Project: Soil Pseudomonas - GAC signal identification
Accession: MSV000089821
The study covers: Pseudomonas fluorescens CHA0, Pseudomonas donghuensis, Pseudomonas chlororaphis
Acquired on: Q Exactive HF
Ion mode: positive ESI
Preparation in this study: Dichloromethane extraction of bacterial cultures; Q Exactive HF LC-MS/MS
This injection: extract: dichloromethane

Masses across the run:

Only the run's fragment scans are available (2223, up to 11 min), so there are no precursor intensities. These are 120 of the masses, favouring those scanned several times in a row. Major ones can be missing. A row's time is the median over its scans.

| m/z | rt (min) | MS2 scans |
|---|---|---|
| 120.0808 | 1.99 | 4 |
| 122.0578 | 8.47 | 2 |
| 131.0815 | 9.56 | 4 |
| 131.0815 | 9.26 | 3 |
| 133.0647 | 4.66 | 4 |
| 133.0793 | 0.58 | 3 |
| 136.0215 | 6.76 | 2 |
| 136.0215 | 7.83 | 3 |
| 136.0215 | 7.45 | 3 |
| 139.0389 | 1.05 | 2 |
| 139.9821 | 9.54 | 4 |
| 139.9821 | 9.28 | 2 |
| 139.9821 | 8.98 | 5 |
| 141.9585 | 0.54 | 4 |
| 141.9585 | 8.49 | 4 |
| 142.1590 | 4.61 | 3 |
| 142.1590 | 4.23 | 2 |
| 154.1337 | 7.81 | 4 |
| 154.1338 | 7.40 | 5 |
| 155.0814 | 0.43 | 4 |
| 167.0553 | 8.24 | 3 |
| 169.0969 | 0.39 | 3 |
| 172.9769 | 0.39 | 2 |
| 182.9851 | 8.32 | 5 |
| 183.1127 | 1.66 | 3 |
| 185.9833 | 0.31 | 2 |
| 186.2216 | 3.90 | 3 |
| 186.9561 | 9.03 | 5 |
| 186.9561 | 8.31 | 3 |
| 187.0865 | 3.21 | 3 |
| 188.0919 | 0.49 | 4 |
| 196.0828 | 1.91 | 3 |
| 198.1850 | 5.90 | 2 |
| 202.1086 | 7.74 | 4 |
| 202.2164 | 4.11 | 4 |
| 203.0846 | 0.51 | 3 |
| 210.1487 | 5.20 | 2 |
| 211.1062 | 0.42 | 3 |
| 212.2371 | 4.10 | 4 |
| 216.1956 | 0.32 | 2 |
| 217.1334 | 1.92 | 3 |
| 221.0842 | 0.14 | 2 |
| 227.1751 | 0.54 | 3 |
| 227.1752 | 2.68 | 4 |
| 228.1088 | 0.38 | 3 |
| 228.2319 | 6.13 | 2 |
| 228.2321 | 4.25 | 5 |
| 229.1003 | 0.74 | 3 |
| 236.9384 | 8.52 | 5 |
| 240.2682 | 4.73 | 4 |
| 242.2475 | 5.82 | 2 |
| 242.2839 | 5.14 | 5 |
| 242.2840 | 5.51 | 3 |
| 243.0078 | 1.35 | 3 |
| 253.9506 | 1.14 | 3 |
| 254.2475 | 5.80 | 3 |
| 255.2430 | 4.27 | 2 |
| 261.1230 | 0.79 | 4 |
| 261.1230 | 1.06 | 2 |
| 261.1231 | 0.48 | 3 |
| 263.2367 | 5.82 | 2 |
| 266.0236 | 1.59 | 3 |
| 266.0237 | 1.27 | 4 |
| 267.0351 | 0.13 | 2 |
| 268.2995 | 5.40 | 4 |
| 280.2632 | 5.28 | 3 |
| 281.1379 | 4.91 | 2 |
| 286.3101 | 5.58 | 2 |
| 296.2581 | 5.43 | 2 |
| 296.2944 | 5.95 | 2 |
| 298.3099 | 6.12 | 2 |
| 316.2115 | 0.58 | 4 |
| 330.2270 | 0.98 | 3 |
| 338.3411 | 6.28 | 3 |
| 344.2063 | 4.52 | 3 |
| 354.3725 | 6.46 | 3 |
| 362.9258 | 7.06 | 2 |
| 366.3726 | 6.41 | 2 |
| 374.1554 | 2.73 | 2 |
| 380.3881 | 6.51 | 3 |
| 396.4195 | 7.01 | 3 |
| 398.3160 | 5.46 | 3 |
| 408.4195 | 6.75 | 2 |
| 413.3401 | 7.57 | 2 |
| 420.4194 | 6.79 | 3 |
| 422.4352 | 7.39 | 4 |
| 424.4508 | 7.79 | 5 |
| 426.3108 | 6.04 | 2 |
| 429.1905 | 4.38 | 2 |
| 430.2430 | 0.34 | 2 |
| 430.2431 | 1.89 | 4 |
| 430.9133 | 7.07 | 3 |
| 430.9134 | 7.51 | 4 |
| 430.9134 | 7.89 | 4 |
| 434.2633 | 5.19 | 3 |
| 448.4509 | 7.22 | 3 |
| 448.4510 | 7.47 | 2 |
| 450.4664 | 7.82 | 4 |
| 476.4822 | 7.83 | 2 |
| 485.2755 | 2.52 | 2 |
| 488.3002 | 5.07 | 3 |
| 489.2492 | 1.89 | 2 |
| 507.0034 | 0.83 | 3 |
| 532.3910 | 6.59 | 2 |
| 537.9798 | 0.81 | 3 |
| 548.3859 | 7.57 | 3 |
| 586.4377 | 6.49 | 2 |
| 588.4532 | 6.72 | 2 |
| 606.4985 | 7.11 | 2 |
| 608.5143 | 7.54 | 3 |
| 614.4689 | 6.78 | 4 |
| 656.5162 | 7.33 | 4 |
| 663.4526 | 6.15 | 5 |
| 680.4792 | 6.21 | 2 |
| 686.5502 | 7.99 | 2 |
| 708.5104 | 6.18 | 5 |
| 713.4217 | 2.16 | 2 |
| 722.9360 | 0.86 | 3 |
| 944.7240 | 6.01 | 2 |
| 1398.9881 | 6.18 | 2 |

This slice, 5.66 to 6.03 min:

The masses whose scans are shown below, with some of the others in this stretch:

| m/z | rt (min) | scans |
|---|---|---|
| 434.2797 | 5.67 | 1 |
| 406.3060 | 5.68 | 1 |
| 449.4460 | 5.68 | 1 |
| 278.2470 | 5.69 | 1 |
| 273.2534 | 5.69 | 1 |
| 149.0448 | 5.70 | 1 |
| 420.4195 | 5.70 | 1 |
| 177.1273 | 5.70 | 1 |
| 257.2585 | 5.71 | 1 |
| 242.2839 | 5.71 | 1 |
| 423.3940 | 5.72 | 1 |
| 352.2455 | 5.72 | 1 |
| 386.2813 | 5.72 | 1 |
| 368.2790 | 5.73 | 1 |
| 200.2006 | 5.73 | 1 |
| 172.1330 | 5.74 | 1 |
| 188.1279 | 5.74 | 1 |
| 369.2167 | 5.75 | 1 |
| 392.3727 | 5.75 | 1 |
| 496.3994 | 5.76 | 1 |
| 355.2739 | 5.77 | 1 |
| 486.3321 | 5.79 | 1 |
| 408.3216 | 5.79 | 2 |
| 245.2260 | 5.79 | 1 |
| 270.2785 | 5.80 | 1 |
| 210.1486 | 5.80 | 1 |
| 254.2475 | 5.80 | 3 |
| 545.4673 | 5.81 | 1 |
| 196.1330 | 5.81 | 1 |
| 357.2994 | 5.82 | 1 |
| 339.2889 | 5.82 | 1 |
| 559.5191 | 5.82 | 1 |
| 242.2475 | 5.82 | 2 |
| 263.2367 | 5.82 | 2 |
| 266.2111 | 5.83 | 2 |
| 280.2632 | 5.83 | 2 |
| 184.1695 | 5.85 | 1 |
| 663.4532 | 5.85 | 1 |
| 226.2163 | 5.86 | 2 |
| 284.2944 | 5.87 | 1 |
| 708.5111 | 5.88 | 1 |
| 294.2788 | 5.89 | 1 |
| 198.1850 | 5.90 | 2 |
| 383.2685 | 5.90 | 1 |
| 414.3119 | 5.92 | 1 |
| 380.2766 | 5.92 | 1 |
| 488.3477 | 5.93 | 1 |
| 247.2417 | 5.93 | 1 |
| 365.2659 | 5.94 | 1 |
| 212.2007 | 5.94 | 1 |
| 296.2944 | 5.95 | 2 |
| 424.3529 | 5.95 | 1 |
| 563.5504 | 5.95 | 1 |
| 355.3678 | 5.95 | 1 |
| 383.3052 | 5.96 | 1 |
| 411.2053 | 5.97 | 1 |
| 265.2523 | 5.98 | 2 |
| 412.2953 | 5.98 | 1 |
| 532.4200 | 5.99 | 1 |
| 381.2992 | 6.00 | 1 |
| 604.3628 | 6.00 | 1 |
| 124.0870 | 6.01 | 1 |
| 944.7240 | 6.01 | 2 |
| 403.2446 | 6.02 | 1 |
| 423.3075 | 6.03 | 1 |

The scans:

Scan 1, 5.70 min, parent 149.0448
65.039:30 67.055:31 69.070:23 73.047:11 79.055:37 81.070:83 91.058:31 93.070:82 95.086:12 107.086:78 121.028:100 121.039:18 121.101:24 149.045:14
Small ions: 121.039 C6H5N2O+, 79.055 C6H7+. No formula scored well. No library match.

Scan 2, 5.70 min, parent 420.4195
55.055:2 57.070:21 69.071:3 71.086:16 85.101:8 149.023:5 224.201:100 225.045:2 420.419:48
Best ion formula, uncertain: C28H54NO+.
Annotated peaks: 57.070: C4H9+; 71.086: C5H11+; 85.101: C6H13+; 224.201: C14H26NO+; 420.419: C28H54NO+ precursor

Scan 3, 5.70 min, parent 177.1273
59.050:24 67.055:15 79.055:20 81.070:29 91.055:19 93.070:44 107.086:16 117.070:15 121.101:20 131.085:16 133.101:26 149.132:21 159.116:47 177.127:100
The ion is C12H17O+.
Annotated peaks: 59.050: C3H7O+; 67.055: C5H7+; 79.055: C6H7+; 81.070: C6H9+; 91.055: C7H7+; 93.070: C7H9+; 107.086: C8H11+; 117.070: C9H9+; 121.101: C9H13+; 131.085: C10H11+; 133.101: C10H13+; 149.132: C11H17+; 159.116: C12H15+; 177.127: C12H17O+ precursor

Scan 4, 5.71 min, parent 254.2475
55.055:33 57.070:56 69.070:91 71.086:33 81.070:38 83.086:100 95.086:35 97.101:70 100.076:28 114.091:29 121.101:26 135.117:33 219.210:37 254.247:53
Ion C16H32NO+, likely [M+H]+ of C16H31NO; structure open. Class: Fatty Acyls.
Annotated peaks: 55.055: C4H7+; 57.070: C4H9+; 69.070: C5H9+; 71.086: C5H11+; 81.070: C6H9+; 83.086: C6H11+; 95.086: C7H11+; 97.101: C7H13+; 100.076: C5H10NO+; 114.091: C6H12NO+; 121.101: C9H13+; 135.117: C10H15+; 219.210: C16H27+; 254.247: C16H32NO+ precursor

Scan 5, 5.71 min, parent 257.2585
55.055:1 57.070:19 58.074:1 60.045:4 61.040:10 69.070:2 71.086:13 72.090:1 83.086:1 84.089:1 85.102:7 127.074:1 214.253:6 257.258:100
Ion C15H33N2O+, likely [M+H]+ of C15H32N2O; structure open.
Annotated peaks: 55.055: C4H7+; 57.070: C4H9+; 60.045: C2H6NO+; 69.070: C5H9+; 71.086: C5H11+; 83.086: C6H11+; 85.102: C6H13+; 214.253: C14H32N+; 257.258: C15H33N2O+ precursor
Structure candidates for C15H32N2O [M+H]+, most likely first: tetradecylurea, CCCCCCCCCCCCCCNC(N)=O (0.07); 12-methyltridecylurea, CC(C)CCCCCCCCCCCNC(N)=O (0.07); N-methyl-N-tetradecylnitrous amide, CCCCCCCCCCCCCCN(C)N=O (0.07); not listed (0.79)

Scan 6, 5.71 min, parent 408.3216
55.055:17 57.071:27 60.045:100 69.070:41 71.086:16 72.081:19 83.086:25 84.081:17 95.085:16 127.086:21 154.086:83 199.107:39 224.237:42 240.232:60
Small ions: 154.086 C8H12NO2+, 127.086 C6H11N2O+, 95.085 C7H11+, 84.081 C5H10N+, 83.086 C6H11+, 72.081 C4H10N+, 71.086 C5H11+. No formula scored well. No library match.

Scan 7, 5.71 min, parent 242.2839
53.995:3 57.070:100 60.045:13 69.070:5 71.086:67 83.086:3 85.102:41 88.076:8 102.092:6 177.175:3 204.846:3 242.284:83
The ion is C16H36N+. Class: Organonitrogen compounds.
Annotated peaks: 57.070: C4H9+; 69.070: C5H9+; 71.086: C5H11+; 85.102: C6H13+; 242.284: C16H36N+ precursor

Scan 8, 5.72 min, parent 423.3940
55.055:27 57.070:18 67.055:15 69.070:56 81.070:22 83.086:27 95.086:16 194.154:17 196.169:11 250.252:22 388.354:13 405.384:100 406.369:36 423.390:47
The ion is C26H51N2O2+.
Annotated peaks: 55.055: C4H7+; 57.070: C4H9+; 67.055: C5H7+; 69.070: C5H9+; 81.070: C6H9+; 83.086: C6H11+; 95.086: C7H11+; 194.154: C12H20NO+; 196.169: C12H22NO+; 250.252: C17H32N+; 405.384: C26H49N2O+; 406.369: C26H48NO2+

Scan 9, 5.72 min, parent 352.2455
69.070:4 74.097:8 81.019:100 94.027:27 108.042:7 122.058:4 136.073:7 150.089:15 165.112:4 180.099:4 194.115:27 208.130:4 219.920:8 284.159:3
Ion C18H35NNaO4+, likely [M+Na]+ of C18H35NO4; structure open.
Annotated peaks: 74.097: C4H12N+; 94.027: C3H5NNaO+; 108.042: C4H7NNaO+; 122.058: C5H9NNaO+; 136.073: C6H11NNaO+; 150.089: C7H13NNaO+; 194.115: C9H17NNaO2+
Structure candidates for C18H35NO4 [M+Na]+, most likely first: CCCCCCCCC1OOC(CCCCCCCC(N)=O)O1 (in silico) (0.19); not listed (0.81)

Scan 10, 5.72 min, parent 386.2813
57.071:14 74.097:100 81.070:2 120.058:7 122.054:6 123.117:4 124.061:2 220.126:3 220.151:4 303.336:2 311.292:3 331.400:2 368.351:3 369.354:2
Small ions: 74.097 C4H12N+. Ranked ion formulas (unconfirmed): C21H41NO3P+, score 0.33. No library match.

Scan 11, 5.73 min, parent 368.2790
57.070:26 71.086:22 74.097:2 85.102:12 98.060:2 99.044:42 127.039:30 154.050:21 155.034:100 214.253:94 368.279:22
The ion is C21H38NO4+.
Annotated peaks: 57.070: C4H9+; 71.086: C5H11+; 85.102: C6H13+; 99.044: C5H7O2+; 127.039: C6H7O3+; 154.050: C7H8NO3+; 155.034: C7H7O4+; 214.253: C14H32N+; 368.279: C21H38NO4+ precursor

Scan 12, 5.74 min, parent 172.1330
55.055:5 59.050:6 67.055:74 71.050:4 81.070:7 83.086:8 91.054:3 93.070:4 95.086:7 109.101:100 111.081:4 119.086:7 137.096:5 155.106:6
The ion is C9H18NO2+.
Annotated peaks: 55.055: C4H7+; 59.050: C3H7O+; 67.055: C5H7+; 71.050: C4H7O+; 81.070: C6H9+; 83.086: C6H11+; 95.086: C7H11+; 109.101: C8H13+; 119.086: C9H11+; 137.096: C9H13O+; 155.106: C9H15O2+

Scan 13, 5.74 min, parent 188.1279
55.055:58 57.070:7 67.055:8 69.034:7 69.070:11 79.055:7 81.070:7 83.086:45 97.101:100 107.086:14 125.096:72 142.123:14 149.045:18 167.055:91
Ion C9H18NO3+, likely [M+H]+ of C9H17NO3; structure open.
Annotated peaks: 55.055: C4H7+; 57.070: C4H9+; 67.055: C5H7+; 69.034: C4H5O+; 69.070: C5H9+; 79.055: C6H7+; 81.070: C6H9+; 83.086: C6H11+; 97.101: C7H13+; 107.086: C8H11+; 125.096: C8H13O+; 142.123: C8H16NO+

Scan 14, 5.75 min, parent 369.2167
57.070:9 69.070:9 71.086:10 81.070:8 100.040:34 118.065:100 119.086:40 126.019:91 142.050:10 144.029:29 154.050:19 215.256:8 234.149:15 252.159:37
Ion C22H29N2O3+, likely [M+H]+ of C22H28N2O3; structure open.
Annotated peaks: 57.070: C4H9+; 69.070: C5H9+; 71.086: C5H11+; 81.070: C6H9+; 100.040: C4H6NO2+; 118.065: C8H8N+; 119.086: C9H11+; 126.019: C5H4NO3+; 142.050: C6H8NO3+; 154.050: C7H8NO3+; 234.149: C14H20NO2+; 252.159: C14H22NO3+

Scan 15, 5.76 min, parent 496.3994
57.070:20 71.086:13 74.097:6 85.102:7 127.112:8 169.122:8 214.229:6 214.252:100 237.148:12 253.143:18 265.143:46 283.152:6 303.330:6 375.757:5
Best ion formula, uncertain: C29H54NO5+.
Annotated peaks: 57.070: C4H9+; 71.086: C5H11+; 74.097: C4H12N+; 85.102: C6H13+; 127.112: C8H15O+; 169.122: C10H17O2+; 214.252: C14H32N+; 237.148: C14H21O3+; 253.143: C14H21O4+; 265.143: C15H21O4+

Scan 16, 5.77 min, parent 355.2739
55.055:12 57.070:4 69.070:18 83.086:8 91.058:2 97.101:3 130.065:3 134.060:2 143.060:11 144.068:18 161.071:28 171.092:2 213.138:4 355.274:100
Best ion formula, uncertain: C23H35N2O+.
Annotated peaks: 55.055: C4H7+; 57.070: C4H9+; 69.070: C5H9+; 83.086: C6H11+; 97.101: C7H13+; 130.065: C9H8N+; 134.060: C8H8NO+; 143.060: C9H7N2+; 144.068: C9H8N2+•; 161.071: C9H9N2O+; 171.092: C11H11N2+; 213.138: C14H17N2+; 355.274: C23H35N2O+ precursor

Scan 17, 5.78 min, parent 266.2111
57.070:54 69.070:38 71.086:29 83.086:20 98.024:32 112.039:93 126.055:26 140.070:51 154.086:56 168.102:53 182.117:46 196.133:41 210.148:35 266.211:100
The ion is C16H28NO2+.
Annotated peaks: 57.070: C4H9+; 69.070: C5H9+; 71.086: C5H11+; 83.086: C6H11+; 98.024: C4H4NO2+; 112.039: C5H6NO2+; 126.055: C6H8NO2+; 140.070: C7H10NO2+; 154.086: C8H12NO2+; 168.102: C9H14NO2+; 182.117: C10H16NO2+; 196.133: C11H18NO2+; 210.148: C12H20NO2+; 266.211: C16H28NO2+ precursor

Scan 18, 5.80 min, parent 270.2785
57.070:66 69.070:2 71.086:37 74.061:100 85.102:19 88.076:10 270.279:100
Ion C17H36NO+, likely [M+H]+ of C17H35NO; structure open. Class: Carboxylic acids and derivatives.
Annotated peaks: 57.070: C4H9+; 71.086: C5H11+; 74.061: C3H8NO+; 85.102: C6H13+; 88.076: C4H10NO+; 270.279: C17H36NO+ precursor
Structure candidates for C17H35NO [M+H]+, most likely first: N-methyl-N-tetradecylacetamide, CCCCCCCCCCCCCCN(C)C(C)=O (0.46); not listed (0.54)

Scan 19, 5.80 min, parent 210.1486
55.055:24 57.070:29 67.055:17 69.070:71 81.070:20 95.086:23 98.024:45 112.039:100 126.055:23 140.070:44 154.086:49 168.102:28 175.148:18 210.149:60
The ion is C12H20NO2+.
Annotated peaks: 55.055: C4H7+; 57.070: C4H9+; 67.055: C5H7+; 69.070: C5H9+; 81.070: C6H9+; 95.086: C7H11+; 98.024: C4H4NO2+; 112.039: C5H6NO2+; 126.055: C6H8NO2+; 140.070: C7H10NO2+; 154.086: C8H12NO2+; 168.102: C9H14NO2+; 210.149: C12H20NO2+ precursor

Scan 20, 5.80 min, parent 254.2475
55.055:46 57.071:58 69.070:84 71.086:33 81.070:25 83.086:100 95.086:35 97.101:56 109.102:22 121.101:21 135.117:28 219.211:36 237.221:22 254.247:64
Ion C16H32NO+, likely [M+H]+ of C16H31NO; structure open. Class: Fatty Acyls.
Annotated peaks: 55.055: C4H7+; 57.071: C4H9+; 69.070: C5H9+; 71.086: C5H11+; 81.070: C6H9+; 83.086: C6H11+; 95.086: C7H11+; 97.101: C7H13+; 109.102: C8H13+; 121.101: C9H13+; 135.117: C10H15+; 219.211: C16H27+; 237.221: C16H29O+; 254.247: C16H32NO+ precursor

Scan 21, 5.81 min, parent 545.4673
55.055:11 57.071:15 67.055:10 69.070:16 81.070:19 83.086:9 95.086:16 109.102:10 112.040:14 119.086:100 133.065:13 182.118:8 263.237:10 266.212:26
Ranked ion formulas (unconfirmed): C34H61N2O3+, score 0.68; C32H66O4P+, score 0.17. If right, neutral C34H60N2O3, [M+H]+. If C34H61N2O3+: peaks explained: 266.212 C16H28NO2+, 263.237 C18H31O+, 182.118 C10H16NO2+, 133.065 C9H9O+, 119.086 C9H11+, 112.040 C5H6NO2+, 109.102 C8H13+, 95.086 C7H11+, 83.086 C6H11+, 81.070 C6H9+, 69.070 C5H9+, 67.055 C5H7+, 57.071 C4H9+, 55.055 C4H7+. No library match.

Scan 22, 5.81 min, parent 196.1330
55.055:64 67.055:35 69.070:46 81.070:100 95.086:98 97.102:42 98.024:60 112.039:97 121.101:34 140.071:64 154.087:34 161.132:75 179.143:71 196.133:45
The ion is C11H18NO2+.
Annotated peaks: 55.055: C4H7+; 67.055: C5H7+; 69.070: C5H9+; 81.070: C6H9+; 95.086: C7H11+; 97.102: C7H13+; 98.024: C4H4NO2+; 112.039: C5H6NO2+; 121.101: C9H13+; 140.071: C7H10NO2+; 154.087: C8H12NO2+; 196.133: C11H18NO2+ precursor

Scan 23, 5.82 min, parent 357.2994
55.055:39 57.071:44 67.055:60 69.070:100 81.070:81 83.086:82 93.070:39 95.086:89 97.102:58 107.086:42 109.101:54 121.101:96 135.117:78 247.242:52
Tentatively the lipid MG 18:1 (C21H40O4, [M+H]+).
Annotated peaks: 55.055: C4H7+; 57.071: C4H9+; 67.055: C5H7+; 69.070: C5H9+; 81.070: C6H9+; 83.086: C6H11+; 93.070: C7H9+; 95.086: C7H11+; 97.102: C7H13+; 107.086: C8H11+; 109.101: C8H13+; 121.101: C9H13+; 135.117: C10H15+; 247.242: C18H31+

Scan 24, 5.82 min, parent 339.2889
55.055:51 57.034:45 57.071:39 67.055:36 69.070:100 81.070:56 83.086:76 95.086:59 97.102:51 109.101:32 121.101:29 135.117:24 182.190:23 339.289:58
Comes out with scan 23, and the two masses fit one molecule, C21H40O4, as [M+H]+ there and [M+H-H2O]+ here. The ion is then C21H39O3+.
Annotated peaks: 55.055: C4H7+; 57.034: C3H5O+; 57.071: C4H9+; 67.055: C5H7+; 69.070: C5H9+; 81.070: C6H9+; 83.086: C6H11+; 95.086: C7H11+; 97.102: C7H13+; 109.101: C8H13+; 121.101: C9H13+; 135.117: C10H15+; 339.289: C21H39O3+ precursor

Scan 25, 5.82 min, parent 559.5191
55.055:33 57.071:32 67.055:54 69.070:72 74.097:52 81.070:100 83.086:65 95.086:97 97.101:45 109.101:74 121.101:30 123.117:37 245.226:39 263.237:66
The ion is C36H67N2O2+.
Annotated peaks: 55.055: C4H7+; 57.071: C4H9+; 67.055: C5H7+; 69.070: C5H9+; 74.097: C4H12N+; 81.070: C6H9+; 83.086: C6H11+; 95.086: C7H11+; 97.101: C7H13+; 109.101: C8H13+; 121.101: C9H13+; 123.117: C9H15+; 245.226: C18H29+; 263.237: C18H31O+

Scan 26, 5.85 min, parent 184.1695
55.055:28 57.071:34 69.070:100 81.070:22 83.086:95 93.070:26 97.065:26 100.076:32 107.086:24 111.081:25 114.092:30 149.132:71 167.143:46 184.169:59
The ion is C11H22NO+.
Annotated peaks: 55.055: C4H7+; 57.071: C4H9+; 69.070: C5H9+; 81.070: C6H9+; 83.086: C6H11+; 93.070: C7H9+; 97.065: C6H9O+; 100.076: C5H10NO+; 107.086: C8H11+; 111.081: C7H11O+; 114.092: C6H12NO+; 149.132: C11H17+; 167.143: C11H19O+; 184.169: C11H22NO+ precursor
Structure candidates for C11H23NO2 [M+H-H2O]+, most likely first: 3-hydroxyundecanamide, CCCCCCCCC(O)CC(N)=O (0.23); not listed (0.77)

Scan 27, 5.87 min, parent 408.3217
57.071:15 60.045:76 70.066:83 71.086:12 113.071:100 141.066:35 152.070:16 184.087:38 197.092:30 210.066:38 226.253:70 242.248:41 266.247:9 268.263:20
Best ion formula, uncertain: C23H42N3O3+.
Annotated peaks: 57.071: C4H9+; 60.045: C2H6NO+; 70.066: C4H8N+; 71.086: C5H11+; 113.071: C5H9N2O+; 141.066: C6H9N2O2+; 152.070: C8H10NO2+; 184.087: C11H10N3+; 197.092: C9H13N2O3+; 226.253: C15H32N+; 242.248: C15H32NO+; 266.247: C17H32NO+; 268.263: C17H34NO+

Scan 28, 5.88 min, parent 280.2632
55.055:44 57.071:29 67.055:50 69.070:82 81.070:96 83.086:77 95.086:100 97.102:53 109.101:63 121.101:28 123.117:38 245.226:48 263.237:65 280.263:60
Tentatively the lipid FA 18:2 amide (C18H33NO, [M+H]+).
Annotated peaks: 55.055: C4H7+; 57.071: C4H9+; 67.055: C5H7+; 69.070: C5H9+; 81.070: C6H9+; 83.086: C6H11+; 95.086: C7H11+; 97.102: C7H13+; 109.101: C8H13+; 121.101: C9H13+; 123.117: C9H15+; 245.226: C18H29+; 263.237: C18H31O+; 280.263: C18H34NO+ precursor

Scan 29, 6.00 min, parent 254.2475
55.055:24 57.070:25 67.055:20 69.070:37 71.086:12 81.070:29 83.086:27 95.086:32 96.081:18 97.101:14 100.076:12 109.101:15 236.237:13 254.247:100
Ion C16H32NO+, likely [M+H]+ of C16H31NO; structure open.
Annotated peaks: 55.055: C4H7+; 57.070: C4H9+; 67.055: C5H7+; 69.070: C5H9+; 71.086: C5H11+; 81.070: C6H9+; 83.086: C6H11+; 95.086: C7H11+; 96.081: C6H10N+; 97.101: C7H13+; 100.076: C5H10NO+; 109.101: C8H13+; 236.237: C16H30N+; 254.247: C16H32NO+ precursor

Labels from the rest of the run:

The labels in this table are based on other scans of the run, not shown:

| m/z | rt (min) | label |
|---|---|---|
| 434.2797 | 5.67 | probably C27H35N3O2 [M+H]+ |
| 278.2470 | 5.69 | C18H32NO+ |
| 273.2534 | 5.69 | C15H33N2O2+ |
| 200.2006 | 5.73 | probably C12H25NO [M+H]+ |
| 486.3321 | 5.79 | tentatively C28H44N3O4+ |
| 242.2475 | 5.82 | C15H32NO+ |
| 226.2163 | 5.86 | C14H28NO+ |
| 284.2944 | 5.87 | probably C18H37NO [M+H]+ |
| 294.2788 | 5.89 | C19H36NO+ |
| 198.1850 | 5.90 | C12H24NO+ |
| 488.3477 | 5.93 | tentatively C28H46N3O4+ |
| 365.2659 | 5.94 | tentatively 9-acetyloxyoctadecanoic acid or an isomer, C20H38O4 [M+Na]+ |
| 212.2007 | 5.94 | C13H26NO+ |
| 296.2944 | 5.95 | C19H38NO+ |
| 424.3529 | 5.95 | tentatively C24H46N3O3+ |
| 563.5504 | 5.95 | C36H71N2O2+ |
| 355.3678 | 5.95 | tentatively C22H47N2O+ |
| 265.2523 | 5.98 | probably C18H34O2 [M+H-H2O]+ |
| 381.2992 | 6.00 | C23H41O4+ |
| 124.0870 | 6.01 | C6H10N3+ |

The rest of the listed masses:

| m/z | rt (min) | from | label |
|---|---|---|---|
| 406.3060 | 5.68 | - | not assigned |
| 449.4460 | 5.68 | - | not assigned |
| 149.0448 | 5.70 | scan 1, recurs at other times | not assigned (perhaps background, or a peak's tail) |
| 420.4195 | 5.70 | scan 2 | tentatively C28H54NO+ |
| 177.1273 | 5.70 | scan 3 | C12H17O+ |
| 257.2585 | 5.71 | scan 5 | probably C15H32N2O [M+H]+ |
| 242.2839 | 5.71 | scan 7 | C16H36N+ |
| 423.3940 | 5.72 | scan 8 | C26H51N2O2+ |
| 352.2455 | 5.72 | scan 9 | probably C18H35NO4 [M+Na]+ |
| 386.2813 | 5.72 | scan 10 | not assigned |
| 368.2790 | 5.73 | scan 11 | C21H38NO4+ |
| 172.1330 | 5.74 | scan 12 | C9H18NO2+ |
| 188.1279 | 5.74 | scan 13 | probably C9H17NO3 [M+H]+ |
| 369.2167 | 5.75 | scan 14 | probably C22H28N2O3 [M+H]+ |
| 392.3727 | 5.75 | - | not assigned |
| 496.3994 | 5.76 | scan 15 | tentatively C29H54NO5+ |
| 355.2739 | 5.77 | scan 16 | tentatively C23H35N2O+ |
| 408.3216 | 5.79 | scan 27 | tentatively C23H42N3O3+ |
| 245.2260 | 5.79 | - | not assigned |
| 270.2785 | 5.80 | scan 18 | probably C17H35NO [M+H]+ |
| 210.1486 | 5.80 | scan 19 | C12H20NO2+ |
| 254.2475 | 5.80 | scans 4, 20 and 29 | probably C16H31NO [M+H]+ |
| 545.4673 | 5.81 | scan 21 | not assigned |
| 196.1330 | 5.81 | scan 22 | C11H18NO2+ |
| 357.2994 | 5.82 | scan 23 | tentatively MG 18:1, C21H40O4 [M+H]+ |
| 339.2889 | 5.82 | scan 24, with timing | probably [M+H-H2O]+ of the molecule that gives 357.2994 (tentatively MG 18:1) |
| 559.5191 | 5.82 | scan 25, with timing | probably [2M+H]+ of the molecule that gives 280.2632 (tentatively FA 18:2 amide) |
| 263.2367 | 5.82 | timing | probably [M+H-NH3]+ of the molecule that gives 280.2632 (tentatively FA 18:2 amide) |
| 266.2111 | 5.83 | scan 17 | C16H28NO2+ |
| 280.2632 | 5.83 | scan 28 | tentatively FA 18:2 amide, C18H33NO [M+H]+ |
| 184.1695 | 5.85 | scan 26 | C11H22NO+ |
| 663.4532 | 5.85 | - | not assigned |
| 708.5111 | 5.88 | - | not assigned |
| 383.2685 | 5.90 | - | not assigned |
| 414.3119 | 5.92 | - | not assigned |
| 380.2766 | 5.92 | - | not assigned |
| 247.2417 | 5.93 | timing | probably [M+H-2H2O]+ of the molecule that gives 265.2523 (C18H34O2) |
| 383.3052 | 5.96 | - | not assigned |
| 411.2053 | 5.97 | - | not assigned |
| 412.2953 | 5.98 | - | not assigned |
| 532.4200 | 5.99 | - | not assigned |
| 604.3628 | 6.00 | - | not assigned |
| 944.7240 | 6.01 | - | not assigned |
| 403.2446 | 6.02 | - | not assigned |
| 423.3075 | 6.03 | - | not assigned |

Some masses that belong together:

- At 5.82 min, 2 masses probably come from one molecule, tentatively MG 18:1 (C21H40O4): 357.2994 [M+H]+ and 339.2889 [M+H-H2O]+.
- At 5.83 min, 3 masses probably come from one molecule, tentatively FA 18:2 amide (C18H33NO): 280.2632 [M+H]+, 559.5191 [2M+H]+ and 263.2367 [M+H-NH3]+.
- At 5.98 min, 2 masses probably come from one molecule, C18H34O2: 265.2523 [M+H-H2O]+ and 247.2417 [M+H-2H2O]+.